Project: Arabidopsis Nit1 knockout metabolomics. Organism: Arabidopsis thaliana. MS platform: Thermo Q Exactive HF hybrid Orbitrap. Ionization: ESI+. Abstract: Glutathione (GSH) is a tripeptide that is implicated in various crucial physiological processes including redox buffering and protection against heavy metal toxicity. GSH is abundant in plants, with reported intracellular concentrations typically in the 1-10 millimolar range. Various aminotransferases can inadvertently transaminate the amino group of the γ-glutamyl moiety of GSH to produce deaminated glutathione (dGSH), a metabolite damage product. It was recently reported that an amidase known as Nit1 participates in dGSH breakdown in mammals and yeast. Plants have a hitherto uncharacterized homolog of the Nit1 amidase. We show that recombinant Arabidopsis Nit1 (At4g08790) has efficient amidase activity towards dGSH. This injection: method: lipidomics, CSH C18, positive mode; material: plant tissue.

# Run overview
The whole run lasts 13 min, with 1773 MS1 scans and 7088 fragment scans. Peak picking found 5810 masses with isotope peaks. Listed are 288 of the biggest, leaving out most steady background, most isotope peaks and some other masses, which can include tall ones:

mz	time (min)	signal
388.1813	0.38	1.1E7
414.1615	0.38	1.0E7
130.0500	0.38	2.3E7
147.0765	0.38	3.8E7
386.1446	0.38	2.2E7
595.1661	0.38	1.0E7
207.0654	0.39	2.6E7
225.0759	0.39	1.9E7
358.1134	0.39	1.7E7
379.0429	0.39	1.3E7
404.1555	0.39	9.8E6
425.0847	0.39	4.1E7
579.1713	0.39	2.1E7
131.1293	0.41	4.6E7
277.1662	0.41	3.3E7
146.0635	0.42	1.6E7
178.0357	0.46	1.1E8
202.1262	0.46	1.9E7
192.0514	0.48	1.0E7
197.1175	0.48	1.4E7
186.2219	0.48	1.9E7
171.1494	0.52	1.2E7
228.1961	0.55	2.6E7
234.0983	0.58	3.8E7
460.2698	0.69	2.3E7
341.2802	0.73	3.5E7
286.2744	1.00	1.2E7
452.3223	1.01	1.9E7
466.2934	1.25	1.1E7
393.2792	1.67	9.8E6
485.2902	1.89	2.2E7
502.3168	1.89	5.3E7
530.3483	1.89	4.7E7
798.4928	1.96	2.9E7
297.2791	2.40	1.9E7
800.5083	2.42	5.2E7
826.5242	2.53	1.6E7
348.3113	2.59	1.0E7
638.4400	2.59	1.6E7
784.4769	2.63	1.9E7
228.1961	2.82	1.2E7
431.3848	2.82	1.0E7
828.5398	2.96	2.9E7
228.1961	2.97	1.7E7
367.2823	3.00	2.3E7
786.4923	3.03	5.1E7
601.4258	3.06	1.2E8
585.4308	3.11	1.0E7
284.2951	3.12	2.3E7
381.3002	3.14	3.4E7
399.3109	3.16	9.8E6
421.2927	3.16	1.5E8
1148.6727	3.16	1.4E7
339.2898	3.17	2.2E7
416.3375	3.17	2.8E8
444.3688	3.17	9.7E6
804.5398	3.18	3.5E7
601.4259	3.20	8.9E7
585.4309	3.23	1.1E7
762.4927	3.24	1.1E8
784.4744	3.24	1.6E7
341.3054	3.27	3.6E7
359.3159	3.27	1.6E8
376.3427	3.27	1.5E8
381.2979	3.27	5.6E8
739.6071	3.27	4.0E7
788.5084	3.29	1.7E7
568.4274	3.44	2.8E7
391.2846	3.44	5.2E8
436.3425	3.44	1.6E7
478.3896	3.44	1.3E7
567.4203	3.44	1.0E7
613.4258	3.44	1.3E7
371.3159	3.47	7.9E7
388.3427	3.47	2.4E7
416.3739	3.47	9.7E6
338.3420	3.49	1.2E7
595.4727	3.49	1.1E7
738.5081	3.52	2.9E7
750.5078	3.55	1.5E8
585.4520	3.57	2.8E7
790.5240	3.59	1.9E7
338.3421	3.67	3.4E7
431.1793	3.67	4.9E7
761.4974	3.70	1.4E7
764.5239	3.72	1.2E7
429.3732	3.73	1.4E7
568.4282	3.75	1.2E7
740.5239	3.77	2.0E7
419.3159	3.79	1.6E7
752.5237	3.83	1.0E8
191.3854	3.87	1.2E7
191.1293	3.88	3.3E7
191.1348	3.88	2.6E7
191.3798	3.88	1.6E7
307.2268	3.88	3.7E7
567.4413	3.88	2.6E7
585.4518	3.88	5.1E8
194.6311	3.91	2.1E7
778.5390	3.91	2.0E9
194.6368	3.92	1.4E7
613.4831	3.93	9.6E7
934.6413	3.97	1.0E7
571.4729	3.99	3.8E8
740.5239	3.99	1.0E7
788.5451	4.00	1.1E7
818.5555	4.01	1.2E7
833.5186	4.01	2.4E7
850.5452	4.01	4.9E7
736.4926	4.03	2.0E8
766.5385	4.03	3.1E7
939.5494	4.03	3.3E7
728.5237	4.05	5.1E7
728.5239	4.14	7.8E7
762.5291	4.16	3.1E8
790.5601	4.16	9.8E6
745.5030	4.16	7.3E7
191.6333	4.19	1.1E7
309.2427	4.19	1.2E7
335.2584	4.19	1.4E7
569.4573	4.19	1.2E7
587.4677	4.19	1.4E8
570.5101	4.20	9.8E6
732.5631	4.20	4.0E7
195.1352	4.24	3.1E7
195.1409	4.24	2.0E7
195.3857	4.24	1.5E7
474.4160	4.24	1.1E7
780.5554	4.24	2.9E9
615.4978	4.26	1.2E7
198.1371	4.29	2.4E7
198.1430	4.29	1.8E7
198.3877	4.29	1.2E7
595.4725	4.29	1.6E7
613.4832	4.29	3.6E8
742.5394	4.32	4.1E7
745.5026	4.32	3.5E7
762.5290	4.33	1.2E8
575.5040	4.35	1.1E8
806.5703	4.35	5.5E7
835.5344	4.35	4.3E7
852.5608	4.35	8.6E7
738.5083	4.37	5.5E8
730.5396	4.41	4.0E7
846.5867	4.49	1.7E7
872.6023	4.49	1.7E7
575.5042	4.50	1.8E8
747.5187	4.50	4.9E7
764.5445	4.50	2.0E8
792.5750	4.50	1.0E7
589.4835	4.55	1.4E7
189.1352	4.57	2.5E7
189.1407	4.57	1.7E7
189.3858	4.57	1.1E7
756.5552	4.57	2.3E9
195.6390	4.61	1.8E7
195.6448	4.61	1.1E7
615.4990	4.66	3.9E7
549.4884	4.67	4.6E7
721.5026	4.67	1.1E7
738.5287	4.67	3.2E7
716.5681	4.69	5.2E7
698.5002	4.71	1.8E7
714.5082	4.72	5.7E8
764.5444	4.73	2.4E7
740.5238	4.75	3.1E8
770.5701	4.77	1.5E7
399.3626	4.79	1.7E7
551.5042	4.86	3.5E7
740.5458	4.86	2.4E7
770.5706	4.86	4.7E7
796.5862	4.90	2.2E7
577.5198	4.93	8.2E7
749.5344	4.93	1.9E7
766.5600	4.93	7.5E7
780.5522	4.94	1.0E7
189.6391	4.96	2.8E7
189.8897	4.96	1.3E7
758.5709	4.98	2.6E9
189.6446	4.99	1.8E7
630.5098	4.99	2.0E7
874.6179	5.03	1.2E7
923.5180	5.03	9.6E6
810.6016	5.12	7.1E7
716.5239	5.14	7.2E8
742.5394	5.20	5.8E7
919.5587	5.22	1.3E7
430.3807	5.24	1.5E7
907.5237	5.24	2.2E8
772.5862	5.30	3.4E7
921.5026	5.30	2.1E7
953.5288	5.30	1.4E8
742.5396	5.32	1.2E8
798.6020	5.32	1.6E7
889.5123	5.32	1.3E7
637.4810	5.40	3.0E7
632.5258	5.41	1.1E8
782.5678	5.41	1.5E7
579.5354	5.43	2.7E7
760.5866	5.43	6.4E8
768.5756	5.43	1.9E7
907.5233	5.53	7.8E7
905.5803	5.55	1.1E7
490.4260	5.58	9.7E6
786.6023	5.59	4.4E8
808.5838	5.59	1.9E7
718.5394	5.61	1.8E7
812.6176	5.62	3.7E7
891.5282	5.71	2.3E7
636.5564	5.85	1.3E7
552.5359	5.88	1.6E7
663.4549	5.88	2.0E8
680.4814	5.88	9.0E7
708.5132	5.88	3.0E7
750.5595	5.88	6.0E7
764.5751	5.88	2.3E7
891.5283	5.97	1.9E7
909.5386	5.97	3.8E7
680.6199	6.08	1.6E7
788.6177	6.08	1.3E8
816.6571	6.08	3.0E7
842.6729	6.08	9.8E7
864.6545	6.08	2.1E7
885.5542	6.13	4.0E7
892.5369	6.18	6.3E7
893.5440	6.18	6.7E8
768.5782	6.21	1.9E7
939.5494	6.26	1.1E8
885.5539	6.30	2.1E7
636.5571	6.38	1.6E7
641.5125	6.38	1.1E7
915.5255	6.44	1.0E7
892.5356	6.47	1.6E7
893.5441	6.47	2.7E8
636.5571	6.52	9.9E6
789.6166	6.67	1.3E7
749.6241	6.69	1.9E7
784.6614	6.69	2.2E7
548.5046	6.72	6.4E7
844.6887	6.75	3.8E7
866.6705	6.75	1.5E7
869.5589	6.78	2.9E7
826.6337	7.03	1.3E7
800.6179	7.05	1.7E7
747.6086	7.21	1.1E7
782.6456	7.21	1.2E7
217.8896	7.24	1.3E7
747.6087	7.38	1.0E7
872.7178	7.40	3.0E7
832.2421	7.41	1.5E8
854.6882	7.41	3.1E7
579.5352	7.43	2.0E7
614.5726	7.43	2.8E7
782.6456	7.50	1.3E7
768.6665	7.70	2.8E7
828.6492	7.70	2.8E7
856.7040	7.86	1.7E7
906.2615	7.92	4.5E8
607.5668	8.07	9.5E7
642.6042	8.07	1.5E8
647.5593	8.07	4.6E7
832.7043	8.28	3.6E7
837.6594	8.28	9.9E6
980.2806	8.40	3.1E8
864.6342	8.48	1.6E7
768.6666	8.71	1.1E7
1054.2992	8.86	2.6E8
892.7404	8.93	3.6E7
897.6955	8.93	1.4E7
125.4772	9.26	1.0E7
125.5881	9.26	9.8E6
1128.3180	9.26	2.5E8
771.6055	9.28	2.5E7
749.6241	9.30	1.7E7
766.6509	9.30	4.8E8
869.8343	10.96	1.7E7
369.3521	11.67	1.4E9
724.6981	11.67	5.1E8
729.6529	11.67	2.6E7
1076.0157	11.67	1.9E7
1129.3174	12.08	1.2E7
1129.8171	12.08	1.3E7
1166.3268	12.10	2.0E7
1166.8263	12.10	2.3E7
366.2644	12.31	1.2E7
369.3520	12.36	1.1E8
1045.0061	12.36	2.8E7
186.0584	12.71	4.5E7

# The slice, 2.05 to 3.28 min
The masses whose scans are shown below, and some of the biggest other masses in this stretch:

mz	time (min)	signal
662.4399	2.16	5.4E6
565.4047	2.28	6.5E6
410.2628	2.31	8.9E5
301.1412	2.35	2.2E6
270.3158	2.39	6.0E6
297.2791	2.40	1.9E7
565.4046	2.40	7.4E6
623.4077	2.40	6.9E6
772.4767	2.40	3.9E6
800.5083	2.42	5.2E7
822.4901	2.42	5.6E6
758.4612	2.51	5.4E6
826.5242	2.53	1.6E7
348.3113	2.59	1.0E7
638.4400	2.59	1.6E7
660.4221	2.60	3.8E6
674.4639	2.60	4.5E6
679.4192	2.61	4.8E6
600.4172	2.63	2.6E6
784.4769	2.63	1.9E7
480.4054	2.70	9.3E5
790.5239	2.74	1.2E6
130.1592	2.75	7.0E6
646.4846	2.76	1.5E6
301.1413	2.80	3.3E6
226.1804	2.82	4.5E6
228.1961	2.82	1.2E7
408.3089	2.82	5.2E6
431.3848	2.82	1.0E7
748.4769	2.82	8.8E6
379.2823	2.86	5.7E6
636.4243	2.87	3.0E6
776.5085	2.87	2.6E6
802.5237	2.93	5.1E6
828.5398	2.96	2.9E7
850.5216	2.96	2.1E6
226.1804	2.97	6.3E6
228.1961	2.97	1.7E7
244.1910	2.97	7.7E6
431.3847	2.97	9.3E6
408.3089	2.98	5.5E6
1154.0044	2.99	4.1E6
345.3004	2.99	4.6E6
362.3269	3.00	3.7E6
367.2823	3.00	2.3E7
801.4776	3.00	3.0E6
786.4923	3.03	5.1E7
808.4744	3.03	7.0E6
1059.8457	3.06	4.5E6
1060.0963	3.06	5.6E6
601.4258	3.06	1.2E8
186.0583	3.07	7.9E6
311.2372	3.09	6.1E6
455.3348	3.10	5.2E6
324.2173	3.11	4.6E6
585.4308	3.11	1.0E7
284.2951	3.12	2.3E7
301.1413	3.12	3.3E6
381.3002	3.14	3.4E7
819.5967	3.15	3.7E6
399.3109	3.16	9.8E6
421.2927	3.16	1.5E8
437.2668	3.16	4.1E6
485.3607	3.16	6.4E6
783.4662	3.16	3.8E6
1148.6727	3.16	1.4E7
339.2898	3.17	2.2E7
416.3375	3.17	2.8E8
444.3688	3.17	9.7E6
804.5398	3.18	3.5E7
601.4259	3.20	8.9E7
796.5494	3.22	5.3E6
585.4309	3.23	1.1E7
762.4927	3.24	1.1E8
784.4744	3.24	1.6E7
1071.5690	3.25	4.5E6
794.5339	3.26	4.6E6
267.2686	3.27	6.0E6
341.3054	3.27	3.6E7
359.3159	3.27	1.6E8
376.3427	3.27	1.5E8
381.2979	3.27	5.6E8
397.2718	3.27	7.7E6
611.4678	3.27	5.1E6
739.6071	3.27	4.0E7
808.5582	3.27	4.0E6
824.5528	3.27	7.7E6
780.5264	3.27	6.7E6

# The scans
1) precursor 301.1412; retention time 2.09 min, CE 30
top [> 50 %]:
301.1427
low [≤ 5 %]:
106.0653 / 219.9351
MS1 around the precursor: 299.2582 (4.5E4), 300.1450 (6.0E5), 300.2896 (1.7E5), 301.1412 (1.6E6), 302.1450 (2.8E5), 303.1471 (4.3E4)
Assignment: Composition C16H22NaO4+; not identified further. A better scan would help confirm this.

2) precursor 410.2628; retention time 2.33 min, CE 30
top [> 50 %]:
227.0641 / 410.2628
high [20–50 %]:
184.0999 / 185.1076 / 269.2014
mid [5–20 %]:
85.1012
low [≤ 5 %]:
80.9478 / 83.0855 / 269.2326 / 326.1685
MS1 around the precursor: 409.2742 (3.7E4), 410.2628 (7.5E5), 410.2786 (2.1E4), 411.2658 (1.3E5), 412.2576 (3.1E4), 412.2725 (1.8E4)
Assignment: Best ion formula, uncertain: C25H36N3S+. Estimated probability 0.69.

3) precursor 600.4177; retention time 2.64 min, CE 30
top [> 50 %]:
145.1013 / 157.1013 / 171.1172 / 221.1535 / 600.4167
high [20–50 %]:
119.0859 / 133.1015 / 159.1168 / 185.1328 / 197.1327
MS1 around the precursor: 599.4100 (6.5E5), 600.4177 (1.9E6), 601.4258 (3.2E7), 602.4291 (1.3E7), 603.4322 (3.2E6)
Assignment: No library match. Formula: undetermined. Small ions: 171.1172 C13H15+, 159.1168 C12H15+, 157.1013 C12H13+, 145.1013 C11H13+, 119.0859 C9H11+.

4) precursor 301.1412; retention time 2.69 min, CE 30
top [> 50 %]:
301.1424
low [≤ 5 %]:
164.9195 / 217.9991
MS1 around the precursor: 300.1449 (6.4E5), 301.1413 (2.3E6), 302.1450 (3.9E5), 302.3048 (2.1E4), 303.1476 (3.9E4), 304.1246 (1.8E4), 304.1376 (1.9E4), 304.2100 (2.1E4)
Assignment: Composition C16H22NaO4+; not identified further. Another ion of the same compound would help confirm this.

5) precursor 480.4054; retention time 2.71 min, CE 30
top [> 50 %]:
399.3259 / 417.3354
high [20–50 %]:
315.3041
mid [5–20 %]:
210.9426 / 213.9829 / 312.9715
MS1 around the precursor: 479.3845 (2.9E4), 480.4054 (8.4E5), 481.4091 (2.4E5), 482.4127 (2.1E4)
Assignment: Best ion formula, uncertain: C29H54NO4+.

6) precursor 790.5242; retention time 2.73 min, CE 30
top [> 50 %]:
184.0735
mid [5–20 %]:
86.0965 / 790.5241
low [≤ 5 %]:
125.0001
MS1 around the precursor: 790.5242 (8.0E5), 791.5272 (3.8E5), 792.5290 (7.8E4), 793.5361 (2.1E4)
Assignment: Best ion formula, uncertain: C41H77NO11P+. Estimated probability 0.80.

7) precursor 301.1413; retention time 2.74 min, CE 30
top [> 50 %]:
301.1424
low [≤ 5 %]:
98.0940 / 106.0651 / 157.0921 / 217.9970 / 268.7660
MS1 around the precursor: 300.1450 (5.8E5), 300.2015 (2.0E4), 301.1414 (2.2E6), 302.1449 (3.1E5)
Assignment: Composition C16H22NaO4+; not identified further. Another ion of the same compound would help confirm this.

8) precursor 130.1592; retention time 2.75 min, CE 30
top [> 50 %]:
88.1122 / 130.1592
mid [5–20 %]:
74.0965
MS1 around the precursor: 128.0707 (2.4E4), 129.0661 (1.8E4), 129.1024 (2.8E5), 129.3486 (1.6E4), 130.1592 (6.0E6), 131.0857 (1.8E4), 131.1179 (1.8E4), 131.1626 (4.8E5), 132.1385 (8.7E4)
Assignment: Composition C8H20N+; not identified further. Estimated probability 1.00. Likely class: Organonitrogen compounds.

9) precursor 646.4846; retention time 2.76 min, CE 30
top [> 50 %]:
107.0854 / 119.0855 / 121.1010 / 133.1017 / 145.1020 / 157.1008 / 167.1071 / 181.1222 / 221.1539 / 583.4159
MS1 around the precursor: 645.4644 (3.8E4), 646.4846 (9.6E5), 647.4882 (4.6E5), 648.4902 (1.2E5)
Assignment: Best ion formula, uncertain: C42H64NO4+. Estimated probability 0.54.

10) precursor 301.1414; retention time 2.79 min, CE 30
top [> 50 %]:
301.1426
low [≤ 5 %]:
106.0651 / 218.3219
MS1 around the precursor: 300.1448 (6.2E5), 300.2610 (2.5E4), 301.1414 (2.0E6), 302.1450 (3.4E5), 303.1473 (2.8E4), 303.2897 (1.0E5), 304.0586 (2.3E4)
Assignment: Composition C16H22NaO4+; not identified further. Another ion of the same compound would help confirm this.

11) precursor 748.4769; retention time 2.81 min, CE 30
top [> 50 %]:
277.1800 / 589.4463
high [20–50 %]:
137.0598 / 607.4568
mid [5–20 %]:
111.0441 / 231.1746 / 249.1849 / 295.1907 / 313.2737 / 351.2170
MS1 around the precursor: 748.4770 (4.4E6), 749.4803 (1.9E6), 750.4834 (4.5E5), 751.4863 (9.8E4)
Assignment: Best ion formula, uncertain: C38H71NO11P+. Estimated probability 0.52.

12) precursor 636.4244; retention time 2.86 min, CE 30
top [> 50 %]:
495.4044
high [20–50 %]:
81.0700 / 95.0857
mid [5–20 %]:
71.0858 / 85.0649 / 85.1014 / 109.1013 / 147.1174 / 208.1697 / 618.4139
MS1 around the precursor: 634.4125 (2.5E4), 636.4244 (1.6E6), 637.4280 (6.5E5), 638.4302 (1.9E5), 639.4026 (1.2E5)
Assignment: Tentatively the lipid PE 27:1;O (C32H62NO9P, [M+H]+). Estimated probability 0.71.

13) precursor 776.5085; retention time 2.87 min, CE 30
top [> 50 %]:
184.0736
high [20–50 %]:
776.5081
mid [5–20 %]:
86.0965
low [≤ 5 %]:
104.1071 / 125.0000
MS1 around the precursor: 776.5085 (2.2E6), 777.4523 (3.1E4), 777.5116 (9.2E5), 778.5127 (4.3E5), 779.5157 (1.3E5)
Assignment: Best ion formula, uncertain: C40H75NO11P+. Estimated probability 0.64. Likely class: Glycerophospholipids.
Structure candidates for C40H74NO11P [M+H]+, most likely first: CCCCCCCCCCCCCC(=O)OCC(COP(=O)([O-])OCC[N+](C)(C)C)OC(=O)CC=CCC1C(O)CC(O)C1C=CC(O)CCCCC 0.07 | CCCCCCCCCCCCCC(=O)OC(COC(=O)CC=CCC1C(O)CC(O)C1C=CC(O)CCCCC)COP(=O)([O-])OCC[N+](C)(C)C 0.05 | not listed 0.88

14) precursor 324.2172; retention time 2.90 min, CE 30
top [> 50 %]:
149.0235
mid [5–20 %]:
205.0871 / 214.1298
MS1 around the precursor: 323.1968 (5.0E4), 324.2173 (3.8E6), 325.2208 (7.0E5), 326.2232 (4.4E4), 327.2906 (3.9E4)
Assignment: Composition C18H30NO4+; not identified further. A better scan would help confirm this. Estimated probability 0.97.

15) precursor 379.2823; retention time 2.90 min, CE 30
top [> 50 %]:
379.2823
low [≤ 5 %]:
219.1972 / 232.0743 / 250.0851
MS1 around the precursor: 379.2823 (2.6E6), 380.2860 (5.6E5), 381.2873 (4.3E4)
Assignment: Composition C21H40NaO4+; not identified further. Another ion of the same compound would help confirm this.

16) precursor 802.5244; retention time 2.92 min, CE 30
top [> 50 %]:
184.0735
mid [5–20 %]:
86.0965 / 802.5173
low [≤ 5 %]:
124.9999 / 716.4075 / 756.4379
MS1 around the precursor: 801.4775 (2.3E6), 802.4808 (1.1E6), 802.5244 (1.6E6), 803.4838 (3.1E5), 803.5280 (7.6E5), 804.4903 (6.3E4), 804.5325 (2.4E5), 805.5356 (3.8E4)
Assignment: C42H77NO11P+; most likely C42H76NO11P as [M+H]+. No structure assigned. Estimated probability 0.74.

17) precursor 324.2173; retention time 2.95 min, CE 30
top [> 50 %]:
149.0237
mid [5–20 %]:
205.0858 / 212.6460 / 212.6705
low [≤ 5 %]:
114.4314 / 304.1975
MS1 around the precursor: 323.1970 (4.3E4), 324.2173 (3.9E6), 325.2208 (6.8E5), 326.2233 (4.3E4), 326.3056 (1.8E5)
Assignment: [M+NH4]+ of C18H26O4; probably Dipentyl phthalate, CCCCCOC(=O)c1ccccc1C(=O)OCCCCC or a near isomer. Estimated probability 0.83.

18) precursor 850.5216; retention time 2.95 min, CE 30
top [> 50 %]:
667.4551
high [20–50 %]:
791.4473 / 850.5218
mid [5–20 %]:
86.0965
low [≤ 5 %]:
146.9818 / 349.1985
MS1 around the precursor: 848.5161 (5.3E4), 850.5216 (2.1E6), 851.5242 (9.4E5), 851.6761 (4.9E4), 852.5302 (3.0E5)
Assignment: C44H78NNaO11P+; most likely C44H78NO11P as [M+Na]+. No structure assigned. Estimated probability 0.99.
Structure candidates for C44H78NO11P [M+Na]+, most likely first: CCCCCC=CCC1C(=CC2OC2CCCC(=O)OC(COC(=O)CCCCCCCCCCCCCCC)COP(=O)([O-])OCC[N+](C)(C)C)C(=O)CC1O 0.25 | CCCCCC=CCC=CCCCCCCCC(=O)OCC(COP(=O)([O-])OCC[N+](C)(C)C)OC(=O)CC=CCC1C(O)CC(O)C1C=CC(O)CCCCC 0.07 | CCCCCC=CCC=CCCCCCCCC(=O)OC(COC(=O)CC=CCC1C(O)CC(O)C1C=CC(O)CCCCC)COP(=O)([O-])OCC[N+](C)(C)C 0.06 | not listed 0.62

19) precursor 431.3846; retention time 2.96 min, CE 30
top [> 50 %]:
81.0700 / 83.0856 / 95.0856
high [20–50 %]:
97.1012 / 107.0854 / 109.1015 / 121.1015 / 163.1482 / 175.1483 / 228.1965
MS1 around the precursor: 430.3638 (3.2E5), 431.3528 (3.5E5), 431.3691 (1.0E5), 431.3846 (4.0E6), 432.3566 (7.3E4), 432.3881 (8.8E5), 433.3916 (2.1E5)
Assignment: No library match. Ranked ion formulas (unconfirmed): C24H51N2O4+ 0.67. Small ions: 163.1482 C12H19+, 97.1012 C7H13+, 95.0856 C7H11+, 83.0856 C6H11+, 81.0700 C6H9+.

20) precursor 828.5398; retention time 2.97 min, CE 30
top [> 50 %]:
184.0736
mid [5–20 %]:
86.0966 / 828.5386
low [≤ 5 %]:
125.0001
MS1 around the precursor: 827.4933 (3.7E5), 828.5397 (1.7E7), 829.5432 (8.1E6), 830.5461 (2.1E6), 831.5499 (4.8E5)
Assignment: Appears at about the same time as scan 18, and together they fit one molecule, C44H78NO11P, as [M+Na]+ there and [M+H]+ here. Likely the lipid PC 36:5;O3 (C44H78NO11P, [M+H]+). Estimated probability 0.79.

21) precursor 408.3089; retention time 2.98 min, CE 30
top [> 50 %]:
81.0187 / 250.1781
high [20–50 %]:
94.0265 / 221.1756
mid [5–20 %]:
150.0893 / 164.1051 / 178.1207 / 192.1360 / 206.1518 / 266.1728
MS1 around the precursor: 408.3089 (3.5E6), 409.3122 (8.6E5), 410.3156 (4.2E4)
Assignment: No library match. Ranked ion formulas (unconfirmed): C22H43NNaO4+ 0.53. The first would be C22H43NO4 as [M+Na]+.

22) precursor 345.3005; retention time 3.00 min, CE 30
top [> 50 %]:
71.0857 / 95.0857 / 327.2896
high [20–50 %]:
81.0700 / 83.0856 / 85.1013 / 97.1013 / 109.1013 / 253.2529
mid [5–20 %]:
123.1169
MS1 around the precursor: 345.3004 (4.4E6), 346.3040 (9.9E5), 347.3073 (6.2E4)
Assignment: Likely the lipid MG 17:0 (C20H40O4, [M+H]+). Estimated probability 0.76.

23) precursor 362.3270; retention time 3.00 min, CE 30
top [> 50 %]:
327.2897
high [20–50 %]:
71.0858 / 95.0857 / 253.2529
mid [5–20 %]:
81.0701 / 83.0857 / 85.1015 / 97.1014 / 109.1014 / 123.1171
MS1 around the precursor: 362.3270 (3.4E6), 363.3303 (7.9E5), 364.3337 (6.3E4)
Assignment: Elutes with scan 22, and together they fit one molecule, C20H40O4, as [M+H]+ there and [M+NH4]+ here. Likely the lipid MG 17:0 (C20H40O4, [M+NH4]+). Estimated probability 0.79.

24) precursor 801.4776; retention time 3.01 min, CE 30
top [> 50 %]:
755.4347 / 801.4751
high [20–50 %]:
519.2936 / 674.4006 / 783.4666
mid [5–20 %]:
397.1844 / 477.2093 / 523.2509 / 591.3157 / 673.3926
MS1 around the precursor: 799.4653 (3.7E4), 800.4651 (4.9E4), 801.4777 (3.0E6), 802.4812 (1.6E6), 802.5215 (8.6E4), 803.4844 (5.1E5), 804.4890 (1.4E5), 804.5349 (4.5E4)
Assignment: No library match. Formula: undetermined. Mass differences fit H2O to 783.4666, C2H6O to 755.4347.

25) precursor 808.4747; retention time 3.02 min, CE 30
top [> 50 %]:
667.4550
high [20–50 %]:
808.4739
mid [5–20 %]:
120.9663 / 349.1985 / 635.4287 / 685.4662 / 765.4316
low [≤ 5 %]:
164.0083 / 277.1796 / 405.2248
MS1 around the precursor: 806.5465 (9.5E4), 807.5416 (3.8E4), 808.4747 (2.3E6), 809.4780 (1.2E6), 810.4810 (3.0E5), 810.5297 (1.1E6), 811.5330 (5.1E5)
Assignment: Likely the lipid PE 36:5;O3 (C41H72NO11P, [M+Na]+). Estimated probability 0.75.

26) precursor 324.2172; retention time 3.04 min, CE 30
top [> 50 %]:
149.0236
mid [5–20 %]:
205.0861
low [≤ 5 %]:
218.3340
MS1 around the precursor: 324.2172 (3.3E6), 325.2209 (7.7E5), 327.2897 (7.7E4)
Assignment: Best ion formula, uncertain: C18H30NO4+. Estimated probability 0.77. Likely class: Benzene and substituted derivatives.
Structure candidates for C18H26O4 [M+NH4]+, most likely first: Dipentyl phthalate, CCCCCOC(=O)c1ccccc1C(=O)OCCCCC 0.10 | not listed 0.90

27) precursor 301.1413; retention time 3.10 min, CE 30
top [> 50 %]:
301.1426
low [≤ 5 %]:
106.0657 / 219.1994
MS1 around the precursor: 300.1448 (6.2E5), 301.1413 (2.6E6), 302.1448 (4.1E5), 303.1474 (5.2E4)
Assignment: Composition C16H22NaO4+; not identified further. Another ion of the same compound would help confirm this.

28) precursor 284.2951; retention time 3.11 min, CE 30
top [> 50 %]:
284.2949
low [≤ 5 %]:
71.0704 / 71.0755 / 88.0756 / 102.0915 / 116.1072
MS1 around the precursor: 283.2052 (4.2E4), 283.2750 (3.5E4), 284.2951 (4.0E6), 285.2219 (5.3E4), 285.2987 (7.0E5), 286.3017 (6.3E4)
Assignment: C18H38NO+; most likely C18H37NO as [M+H]+. No structure assigned. Estimated probability 0.99.
Structure candidates for C18H37NO [M+H]+, most likely first: N,N-dimethylhexadecanamide, CCCCCCCCCCCCCCCC(=O)N(C)C 0.10 | not listed 0.90

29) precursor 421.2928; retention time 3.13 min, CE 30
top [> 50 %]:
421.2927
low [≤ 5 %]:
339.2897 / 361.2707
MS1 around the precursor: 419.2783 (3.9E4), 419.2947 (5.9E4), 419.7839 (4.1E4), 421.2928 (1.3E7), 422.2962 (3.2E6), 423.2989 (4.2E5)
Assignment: Best ion formula, uncertain: C23H42NaO5+.

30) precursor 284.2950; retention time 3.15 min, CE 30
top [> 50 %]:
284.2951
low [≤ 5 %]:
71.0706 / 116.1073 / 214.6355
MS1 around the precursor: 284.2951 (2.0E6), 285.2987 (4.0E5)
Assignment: Composition C18H38NO+; not identified further.

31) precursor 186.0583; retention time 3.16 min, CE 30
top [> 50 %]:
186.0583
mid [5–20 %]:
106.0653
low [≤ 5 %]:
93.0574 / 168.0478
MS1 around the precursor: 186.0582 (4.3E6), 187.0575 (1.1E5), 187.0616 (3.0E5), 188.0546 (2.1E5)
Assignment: Best ion formula, uncertain: C8H12NO2S+. The call may need more than this one scan. Estimated probability 0.73.

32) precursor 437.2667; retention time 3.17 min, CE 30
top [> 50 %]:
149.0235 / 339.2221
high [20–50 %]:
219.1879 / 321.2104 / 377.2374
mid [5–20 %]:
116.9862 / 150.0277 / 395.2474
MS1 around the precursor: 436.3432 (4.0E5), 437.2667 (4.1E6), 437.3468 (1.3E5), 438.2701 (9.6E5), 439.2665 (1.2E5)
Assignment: Appears at about the same time as scan 29, and together they fit one molecule, C23H42O5, as [M+Na]+ there and [M+K]+ here. That would make the ion C23H42KO5+.

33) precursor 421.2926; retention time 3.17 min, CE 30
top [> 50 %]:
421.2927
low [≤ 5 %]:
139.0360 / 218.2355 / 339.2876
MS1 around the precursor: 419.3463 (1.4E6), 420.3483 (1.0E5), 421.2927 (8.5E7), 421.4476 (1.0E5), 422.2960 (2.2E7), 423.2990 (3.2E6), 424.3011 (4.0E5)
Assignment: Best ion formula, uncertain: C23H42NaO5+. A better scan would help confirm this. Estimated probability 0.86.

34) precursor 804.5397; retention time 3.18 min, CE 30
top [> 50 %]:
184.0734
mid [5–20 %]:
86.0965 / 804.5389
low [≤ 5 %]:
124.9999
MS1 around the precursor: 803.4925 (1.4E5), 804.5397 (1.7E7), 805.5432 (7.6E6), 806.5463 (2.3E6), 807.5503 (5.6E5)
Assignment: Tentatively CCCCCCCCCCCCCC(=O)OCC(COP(=O)([O-])OCC[N+](C)(C)C)OC(=O)CCCC=CCC1C(O)CC(O)C1C=CC(O)CCCCC or a related isomer (C42H78NO11P, [M+H]+). Another ion of the same compound would help confirm this. Estimated probability 0.51.

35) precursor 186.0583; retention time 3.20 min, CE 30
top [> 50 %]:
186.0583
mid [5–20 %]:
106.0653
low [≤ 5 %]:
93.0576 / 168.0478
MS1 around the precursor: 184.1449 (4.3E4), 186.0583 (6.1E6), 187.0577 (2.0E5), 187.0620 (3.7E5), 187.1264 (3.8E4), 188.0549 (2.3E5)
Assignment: Best ion formula, uncertain: C8H12NO2S+. The call may need more than this one scan. Estimated probability 0.73.

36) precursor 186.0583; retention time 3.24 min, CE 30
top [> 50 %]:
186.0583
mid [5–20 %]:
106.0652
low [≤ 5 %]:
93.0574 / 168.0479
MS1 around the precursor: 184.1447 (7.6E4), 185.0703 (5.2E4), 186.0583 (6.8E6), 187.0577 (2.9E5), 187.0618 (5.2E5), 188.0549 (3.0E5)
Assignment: Best ion formula, uncertain: C8H12NO2S+. The call may need more than this one scan. Estimated probability 0.58.

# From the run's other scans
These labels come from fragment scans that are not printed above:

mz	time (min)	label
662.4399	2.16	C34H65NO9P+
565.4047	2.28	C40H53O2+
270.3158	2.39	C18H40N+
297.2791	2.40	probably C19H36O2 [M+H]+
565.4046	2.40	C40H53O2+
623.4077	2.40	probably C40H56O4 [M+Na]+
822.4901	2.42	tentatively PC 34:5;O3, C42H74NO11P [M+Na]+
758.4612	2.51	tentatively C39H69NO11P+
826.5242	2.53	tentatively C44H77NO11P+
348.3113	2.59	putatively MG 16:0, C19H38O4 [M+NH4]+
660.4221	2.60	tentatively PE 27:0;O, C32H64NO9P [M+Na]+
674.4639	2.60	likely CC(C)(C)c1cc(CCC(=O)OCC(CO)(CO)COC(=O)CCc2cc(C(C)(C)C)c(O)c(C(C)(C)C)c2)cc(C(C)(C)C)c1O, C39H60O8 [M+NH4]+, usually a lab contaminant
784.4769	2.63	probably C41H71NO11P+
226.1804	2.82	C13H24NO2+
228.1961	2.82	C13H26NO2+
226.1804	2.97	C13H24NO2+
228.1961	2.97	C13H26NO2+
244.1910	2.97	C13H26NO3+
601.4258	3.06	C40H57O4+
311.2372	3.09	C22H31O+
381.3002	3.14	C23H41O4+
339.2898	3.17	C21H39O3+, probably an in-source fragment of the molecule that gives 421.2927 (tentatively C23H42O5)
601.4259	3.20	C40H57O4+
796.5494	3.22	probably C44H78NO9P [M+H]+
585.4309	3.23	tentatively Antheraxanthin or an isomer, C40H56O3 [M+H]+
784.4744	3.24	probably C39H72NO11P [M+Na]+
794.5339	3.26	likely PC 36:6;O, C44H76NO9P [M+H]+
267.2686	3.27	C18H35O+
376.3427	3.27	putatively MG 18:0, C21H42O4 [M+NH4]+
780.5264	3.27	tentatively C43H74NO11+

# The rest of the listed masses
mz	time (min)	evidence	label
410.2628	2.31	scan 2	tentatively C25H36N3S+
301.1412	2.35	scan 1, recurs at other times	probably C16H22NaO4+ (perhaps background, or a peak's tail)
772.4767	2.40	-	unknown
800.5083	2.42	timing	probably [M+H]+ of the molecule that gives 822.4901 (tentatively PC 34:5;O3)
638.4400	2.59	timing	probably [M+H]+ of the molecule that gives 660.4221 (tentatively PE 27:0;O)
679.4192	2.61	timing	probably [M+Na]+ of the molecule that gives 674.4639 (C39H60O8), usually a lab contaminant
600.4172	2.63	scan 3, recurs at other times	unknown (perhaps background, or a peak's tail)
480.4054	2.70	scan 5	tentatively C29H54NO4+
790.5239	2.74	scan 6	tentatively C41H77NO11P+
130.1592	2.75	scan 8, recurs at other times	C8H20N+ (perhaps background, or a peak's tail)
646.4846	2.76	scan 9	tentatively C42H64NO4+
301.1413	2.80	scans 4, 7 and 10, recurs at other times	probably C16H22NaO4+ (perhaps background, or a peak's tail)
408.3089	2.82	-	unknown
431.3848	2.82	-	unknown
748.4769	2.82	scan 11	tentatively C38H71NO11P+
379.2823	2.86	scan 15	probably C21H40NaO4+
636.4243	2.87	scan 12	tentatively PE 27:1;O, C32H62NO9P [M+H]+
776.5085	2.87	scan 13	tentatively C40H75NO11P+
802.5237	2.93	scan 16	probably C42H76NO11P [M+H]+
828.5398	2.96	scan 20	likely PC 36:5;O3, C44H78NO11P [M+H]+
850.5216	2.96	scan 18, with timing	probably [M+Na]+ of the molecule that gives 828.5398 (likely PC 36:5;O3)
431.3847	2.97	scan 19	unknown
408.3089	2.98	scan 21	unknown
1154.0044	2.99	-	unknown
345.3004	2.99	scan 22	likely MG 17:0, C20H40O4 [M+H]+
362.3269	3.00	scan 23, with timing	probably [M+NH4]+ of the molecule that gives 345.3004 (likely MG 17:0)
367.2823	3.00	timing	probably [M+Na]+ of the molecule that gives 345.3004 (likely MG 17:0)
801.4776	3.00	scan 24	unknown
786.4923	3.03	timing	probably [M+H]+ of the molecule that gives 808.4744 (likely PE 36:5;O3)
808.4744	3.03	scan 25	likely PE 36:5;O3, C41H72NO11P [M+Na]+
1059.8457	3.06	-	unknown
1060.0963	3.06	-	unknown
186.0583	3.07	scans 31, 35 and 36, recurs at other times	tentatively C8H12NO2S+ (perhaps background, or a peak's tail)
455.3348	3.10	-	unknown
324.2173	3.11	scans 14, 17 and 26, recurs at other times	likely Dipentyl phthalate or an isomer, C18H26O4 [M+NH4]+, usually a lab contaminant (perhaps background, or a peak's tail)
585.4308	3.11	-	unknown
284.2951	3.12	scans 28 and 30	probably C18H37NO [M+H]+
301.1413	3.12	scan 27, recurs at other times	probably C16H22NaO4+ (perhaps background, or a peak's tail)
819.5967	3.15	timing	probably [2M+Na]+ of the molecule that gives 421.2927 (tentatively C23H42O5)
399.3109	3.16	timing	probably [M+H]+ of the molecule that gives 421.2927 (tentatively C23H42O5)
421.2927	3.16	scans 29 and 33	tentatively C23H42NaO5+, which with 399.3109, 416.3375, 437.2668, 819.5967 and 339.2898 fits [M+Na]+ of C23H42O5
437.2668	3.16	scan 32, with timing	probably [M+K]+ of the molecule that gives 421.2927 (tentatively C23H42O5)
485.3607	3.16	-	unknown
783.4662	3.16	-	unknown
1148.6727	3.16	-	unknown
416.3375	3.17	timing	probably [M+NH4]+ of the molecule that gives 421.2927 (tentatively C23H42O5)
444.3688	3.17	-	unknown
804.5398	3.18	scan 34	tentatively CCCCCCCCCCCCCC(=O)OCC(COP(=O)([O-])OCC[N+](C)(C)C)OC(=O)CCCC=CCC1C(O)CC(O)C1C=CC(O)CCCCC or an isomer, C42H78NO11P [M+H]+
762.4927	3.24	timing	probably [M+H]+ of the molecule that gives 784.4744 (C39H72NO11P)
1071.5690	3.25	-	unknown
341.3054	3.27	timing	probably [M+H-H2O]+ of the molecule that gives 376.3427 (putatively MG 18:0)
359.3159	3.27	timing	probably [M+H]+ of the molecule that gives 376.3427 (putatively MG 18:0)
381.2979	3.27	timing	probably [M+Na]+ of the molecule that gives 376.3427 (putatively MG 18:0)
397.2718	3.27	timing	probably [M+K]+ of the molecule that gives 376.3427 (putatively MG 18:0)
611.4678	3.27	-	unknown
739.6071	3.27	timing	probably [2M+Na]+ of the molecule that gives 376.3427 (putatively MG 18:0)
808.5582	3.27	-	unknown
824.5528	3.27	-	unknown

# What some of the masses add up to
- At 2.42 min, 2 masses probably come from one molecule, tentatively PC 34:5;O3 (C42H74NO11P): 822.4901 [M+Na]+ and 800.5083 [M+H]+.
- At 2.60 min, 2 masses probably come from one molecule, likely CC(C)(C)c1cc(CCC(=O)OCC(CO)(CO)COC(=O)CCc2cc(C(C)(C)C)c(O)c(C(C)(C)C)c2)cc(C(C)(C)C)c1O (C39H60O8), usually a lab contaminant: 674.4639 [M+NH4]+ and 679.4192 [M+Na]+.
- At 2.60 min, 2 masses probably come from one molecule, tentatively PE 27:0;O (C32H64NO9P): 660.4221 [M+Na]+ and 638.4400 [M+H]+.
- At 2.96 min, 2 masses probably come from one molecule, likely PC 36:5;O3 (C44H78NO11P): 828.5398 [M+H]+ and 850.5216 [M+Na]+.
- At 2.99 min, 3 masses probably come from one molecule, likely MG 17:0 (C20H40O4): 345.3004 [M+H]+, 367.2823 [M+Na]+ and 362.3269 [M+NH4]+.
- At 3.03 min, 2 masses probably come from one molecule, likely PE 36:5;O3 (C41H72NO11P): 808.4744 [M+Na]+ and 786.4923 [M+H]+.
- At 3.16 min, 6 masses probably come from one molecule, C23H42O5: 421.2927 [M+Na]+, 399.3109 [M+H]+, 416.3375 [M+NH4]+, 437.2668 [M+K]+, 819.5967 [2M+Na]+ and 339.2898 fragment.
- At 3.24 min, 2 masses probably come from one molecule, C39H72NO11P: 784.4744 [M+Na]+ and 762.4927 [M+H]+.
- At 3.27 min, 6 masses probably come from one molecule, putatively MG 18:0 (C21H42O4): 376.3427 [M+NH4]+, 359.3159 [M+H]+, 381.2979 [M+Na]+, 397.2718 [M+K]+, 341.3054 [M+H-H2O]+ and 739.6071 [2M+Na]+.